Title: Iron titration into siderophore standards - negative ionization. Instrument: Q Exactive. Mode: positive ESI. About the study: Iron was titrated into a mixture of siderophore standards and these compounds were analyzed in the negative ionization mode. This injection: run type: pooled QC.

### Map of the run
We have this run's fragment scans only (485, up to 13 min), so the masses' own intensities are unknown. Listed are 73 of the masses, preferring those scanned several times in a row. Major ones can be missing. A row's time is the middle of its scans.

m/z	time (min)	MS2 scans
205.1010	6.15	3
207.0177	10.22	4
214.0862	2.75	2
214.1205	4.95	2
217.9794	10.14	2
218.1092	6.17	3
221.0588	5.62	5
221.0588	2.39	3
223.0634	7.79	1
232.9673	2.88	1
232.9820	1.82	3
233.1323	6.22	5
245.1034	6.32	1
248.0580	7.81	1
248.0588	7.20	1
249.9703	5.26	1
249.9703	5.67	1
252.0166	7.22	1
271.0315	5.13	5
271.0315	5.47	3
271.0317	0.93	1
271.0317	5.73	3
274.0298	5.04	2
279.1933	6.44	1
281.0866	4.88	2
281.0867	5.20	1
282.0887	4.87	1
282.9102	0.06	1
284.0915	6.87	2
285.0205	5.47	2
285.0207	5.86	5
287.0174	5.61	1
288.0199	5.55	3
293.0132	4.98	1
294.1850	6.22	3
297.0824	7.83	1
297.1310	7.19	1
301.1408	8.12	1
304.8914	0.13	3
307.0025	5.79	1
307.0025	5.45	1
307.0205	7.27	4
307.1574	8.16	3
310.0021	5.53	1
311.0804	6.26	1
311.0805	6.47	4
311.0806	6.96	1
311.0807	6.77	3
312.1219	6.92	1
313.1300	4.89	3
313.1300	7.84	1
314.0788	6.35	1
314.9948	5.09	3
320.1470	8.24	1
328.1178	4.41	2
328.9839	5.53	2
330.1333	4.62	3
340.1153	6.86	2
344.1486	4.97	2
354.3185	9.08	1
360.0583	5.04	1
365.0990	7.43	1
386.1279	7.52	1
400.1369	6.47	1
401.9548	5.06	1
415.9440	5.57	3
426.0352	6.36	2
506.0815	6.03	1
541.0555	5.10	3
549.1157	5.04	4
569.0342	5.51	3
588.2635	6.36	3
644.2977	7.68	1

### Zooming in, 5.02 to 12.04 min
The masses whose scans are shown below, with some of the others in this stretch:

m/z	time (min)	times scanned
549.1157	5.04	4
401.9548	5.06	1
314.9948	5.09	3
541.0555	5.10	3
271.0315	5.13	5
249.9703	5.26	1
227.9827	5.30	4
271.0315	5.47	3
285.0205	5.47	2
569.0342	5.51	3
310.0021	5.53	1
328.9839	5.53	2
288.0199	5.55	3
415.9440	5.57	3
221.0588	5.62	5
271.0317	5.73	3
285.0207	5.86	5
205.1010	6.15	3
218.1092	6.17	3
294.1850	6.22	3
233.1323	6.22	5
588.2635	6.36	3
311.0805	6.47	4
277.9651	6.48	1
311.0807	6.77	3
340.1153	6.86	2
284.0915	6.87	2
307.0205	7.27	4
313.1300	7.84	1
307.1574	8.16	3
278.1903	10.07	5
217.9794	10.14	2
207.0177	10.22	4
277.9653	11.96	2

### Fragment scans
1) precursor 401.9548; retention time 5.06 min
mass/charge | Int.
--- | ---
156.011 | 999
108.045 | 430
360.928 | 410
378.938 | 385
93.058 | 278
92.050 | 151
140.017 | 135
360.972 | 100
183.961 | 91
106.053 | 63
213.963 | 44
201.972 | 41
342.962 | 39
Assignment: Unassigned.

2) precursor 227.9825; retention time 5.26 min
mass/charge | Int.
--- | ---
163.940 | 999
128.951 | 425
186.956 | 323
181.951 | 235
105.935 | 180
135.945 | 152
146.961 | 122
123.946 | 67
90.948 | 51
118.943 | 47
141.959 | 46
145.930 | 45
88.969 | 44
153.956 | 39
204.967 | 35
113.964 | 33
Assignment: Reads as inorganic or metal-containing ion.

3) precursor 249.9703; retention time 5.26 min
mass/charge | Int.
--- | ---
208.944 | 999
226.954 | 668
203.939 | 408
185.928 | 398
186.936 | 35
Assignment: Reads as inorganic or metal-containing ion.

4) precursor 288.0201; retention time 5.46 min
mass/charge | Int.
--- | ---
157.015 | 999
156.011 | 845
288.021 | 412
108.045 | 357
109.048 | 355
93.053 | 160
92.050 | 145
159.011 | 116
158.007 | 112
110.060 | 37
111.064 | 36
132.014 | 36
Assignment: [M+H]+ of C10H10ClN3O3S, probably Cc1onc(NS(=O)(=O)c2ccc(N)cc2)c1Cl.
Annotated peaks:
- 288.021 = C10H11ClN3O3S+ precursor
- 159.011 = C6H7O3S+
- 156.011 = C6H6NO2S+ from *S(=O)(=O)c1ccc(N)cc1
- 108.045 = C6H6NO+
- 92.050 = C6H6N+ from *c1ccc(N)cc1
Possible structures for C10H10ClN3O3S [M+H]+ (probability):
- 0.73 Cc1onc(NS(=O)(=O)c2ccc(N)cc2)c1Cl
- 0.27 other

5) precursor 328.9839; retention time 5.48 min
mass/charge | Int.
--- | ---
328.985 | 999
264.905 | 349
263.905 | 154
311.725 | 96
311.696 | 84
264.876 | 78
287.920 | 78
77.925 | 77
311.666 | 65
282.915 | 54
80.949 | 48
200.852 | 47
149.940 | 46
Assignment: Reads as inorganic or metal-containing ion.

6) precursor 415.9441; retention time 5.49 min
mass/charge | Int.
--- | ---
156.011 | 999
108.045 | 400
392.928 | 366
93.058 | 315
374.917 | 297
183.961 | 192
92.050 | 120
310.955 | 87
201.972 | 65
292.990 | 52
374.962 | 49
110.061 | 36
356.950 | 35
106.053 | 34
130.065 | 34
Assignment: Unknown.

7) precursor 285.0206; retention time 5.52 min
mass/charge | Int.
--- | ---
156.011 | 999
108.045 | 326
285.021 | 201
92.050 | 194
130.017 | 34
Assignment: Putatively Sulfachloropyridazine (C10H9ClN4O2S, [M+H]+): Nc1ccc(S(=O)(=O)Nc2ccc(Cl)nn2)cc1. (Benzenoids / Benzene and substituted derivatives).
Annotated peaks:
- 285.021 = C10H10ClN4O2S+ precursor
- 156.011 = C6H6NO2S+ from *S(=O)(=O)c1ccc(N)cc1
- 130.017 = C4H5ClN3+ from *Nc1ccc(Cl)nn1
- 108.045 = C6H6NO+
- 92.050 = C6H6N+ from *c1ccc(N)cc1

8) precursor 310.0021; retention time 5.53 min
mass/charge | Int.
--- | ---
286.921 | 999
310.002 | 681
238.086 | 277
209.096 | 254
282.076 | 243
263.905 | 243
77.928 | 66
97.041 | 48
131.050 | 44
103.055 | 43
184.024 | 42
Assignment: Elutes with scan 4, and the two masses fit one molecule, C10H10ClN3O3S, as [M+H]+ there and [M+Na]+ here. That would make the ion C10H10ClN3NaO3S+.

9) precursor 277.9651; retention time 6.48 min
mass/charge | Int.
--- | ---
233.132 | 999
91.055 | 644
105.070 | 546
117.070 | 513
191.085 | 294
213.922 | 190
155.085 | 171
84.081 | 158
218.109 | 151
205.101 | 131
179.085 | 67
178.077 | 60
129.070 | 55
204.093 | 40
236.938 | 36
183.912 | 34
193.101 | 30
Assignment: Not annotated.

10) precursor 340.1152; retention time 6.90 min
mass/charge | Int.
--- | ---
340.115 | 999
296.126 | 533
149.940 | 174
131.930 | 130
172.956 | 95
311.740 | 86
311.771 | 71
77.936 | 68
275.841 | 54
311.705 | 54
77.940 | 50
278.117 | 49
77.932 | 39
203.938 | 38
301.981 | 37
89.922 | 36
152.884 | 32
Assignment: Best ion formula, uncertain: C17H19NNaO5+. This ion alone may not settle the call.

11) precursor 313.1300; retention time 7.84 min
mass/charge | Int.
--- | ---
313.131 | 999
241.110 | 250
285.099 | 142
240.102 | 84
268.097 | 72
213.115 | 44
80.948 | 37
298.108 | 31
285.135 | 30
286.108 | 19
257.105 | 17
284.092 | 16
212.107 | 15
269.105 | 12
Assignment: Mass differences fit CO to 285.135, C2H4 to 285.099. Tentative formulas, best first: C16H17N4O3+ 0.09.

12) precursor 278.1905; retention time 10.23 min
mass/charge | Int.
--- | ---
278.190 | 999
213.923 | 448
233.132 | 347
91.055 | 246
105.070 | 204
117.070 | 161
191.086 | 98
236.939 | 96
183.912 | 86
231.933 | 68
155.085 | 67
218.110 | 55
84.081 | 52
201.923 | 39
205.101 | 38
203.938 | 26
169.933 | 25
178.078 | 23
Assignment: Ion formula C20H24N+; adduct and structure open. Likely class: Dibenzocycloheptenes.
Annotated peaks:
- 278.190 = C20H24N+ precursor
- 233.132 = C18H17+ (C2H7N lost)
- 218.110 = C17H14+•
- 205.101 = C16H13+ (C4H11N lost)
- 191.086 = C15H11+ (C5H13N lost)
- 155.085 = C12H11+
- 117.070 = C9H9+
- 105.070 = C8H9+
- 91.055 = C7H7+
- 84.081 = C5H10N+

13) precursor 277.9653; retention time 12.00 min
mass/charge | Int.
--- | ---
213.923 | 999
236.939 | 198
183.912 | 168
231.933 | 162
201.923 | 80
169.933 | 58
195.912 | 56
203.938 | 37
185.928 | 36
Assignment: Reads as inorganic or metal-containing ion.

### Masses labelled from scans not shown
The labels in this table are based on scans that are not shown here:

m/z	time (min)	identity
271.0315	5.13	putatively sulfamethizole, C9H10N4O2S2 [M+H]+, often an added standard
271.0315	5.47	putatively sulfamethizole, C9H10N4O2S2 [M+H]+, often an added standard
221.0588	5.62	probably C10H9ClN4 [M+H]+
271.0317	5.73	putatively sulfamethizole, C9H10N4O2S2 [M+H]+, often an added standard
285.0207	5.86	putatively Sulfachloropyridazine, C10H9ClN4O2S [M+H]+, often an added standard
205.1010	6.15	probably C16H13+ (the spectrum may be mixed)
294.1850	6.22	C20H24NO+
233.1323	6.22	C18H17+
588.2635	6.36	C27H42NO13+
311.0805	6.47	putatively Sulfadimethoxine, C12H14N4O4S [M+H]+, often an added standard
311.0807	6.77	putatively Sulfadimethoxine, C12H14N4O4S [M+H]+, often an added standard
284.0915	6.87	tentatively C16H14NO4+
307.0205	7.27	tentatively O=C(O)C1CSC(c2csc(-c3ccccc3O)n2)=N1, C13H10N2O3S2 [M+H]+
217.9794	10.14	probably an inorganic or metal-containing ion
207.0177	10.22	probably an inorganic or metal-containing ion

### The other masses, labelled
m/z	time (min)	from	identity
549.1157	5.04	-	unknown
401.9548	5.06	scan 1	unknown
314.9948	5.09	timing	probably [M+2Na-H]+ of the molecule that gives 271.0315 (putatively sulfamethizole), often an added standard
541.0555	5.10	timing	probably [2M+H]+ of the molecule that gives 271.0315 (putatively sulfamethizole), often an added standard
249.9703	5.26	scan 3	probably an inorganic or metal-containing ion
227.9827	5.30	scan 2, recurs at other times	probably an inorganic or metal-containing ion (perhaps background, or a peak's tail)
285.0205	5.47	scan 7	putatively Sulfachloropyridazine, C10H9ClN4O2S [M+H]+, often an added standard
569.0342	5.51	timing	probably [2M+H]+ of the molecule that gives 285.0205 (putatively Sulfachloropyridazine), often an added standard
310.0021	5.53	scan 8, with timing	probably [M+Na]+ of the molecule that gives 288.0199 (likely Cc1onc(NS(=O)(=O)c2ccc(N)cc2)c1Cl), often an added standard
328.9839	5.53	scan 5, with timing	probably [M+2Na-H]+ of the molecule that gives 285.0205 (putatively Sulfachloropyridazine), often an added standard
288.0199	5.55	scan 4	likely Cc1onc(NS(=O)(=O)c2ccc(N)cc2)c1Cl, C10H10ClN3O3S [M+H]+, often an added standard
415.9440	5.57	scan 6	unknown
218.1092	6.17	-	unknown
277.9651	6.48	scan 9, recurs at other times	unknown (perhaps background, or a peak's tail)
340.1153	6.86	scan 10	tentatively C17H19NNaO5+
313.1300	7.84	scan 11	unknown
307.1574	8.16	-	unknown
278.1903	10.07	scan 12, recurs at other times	C20H24N+ (perhaps background, or a peak's tail)
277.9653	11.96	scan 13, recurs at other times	probably an inorganic or metal-containing ion (perhaps background, or a peak's tail)

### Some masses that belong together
- At 5.13 min, 3 masses probably come from one molecule, putatively sulfamethizole (C9H10N4O2S2), often an added standard: 271.0315 [M+H]+, 314.9948 [M+2Na-H]+ and 541.0555 [2M+H]+.
- At 5.47 min, 3 masses probably come from one molecule, putatively Sulfachloropyridazine (C10H9ClN4O2S), often an added standard: 285.0205 [M+H]+, 328.9839 [M+2Na-H]+ and 569.0342 [2M+H]+.
- At 5.55 min, 2 masses probably come from one molecule, likely Cc1onc(NS(=O)(=O)c2ccc(N)cc2)c1Cl (C10H10ClN3O3S), often an added standard: 288.0199 [M+H]+ and 310.0021 [M+Na]+.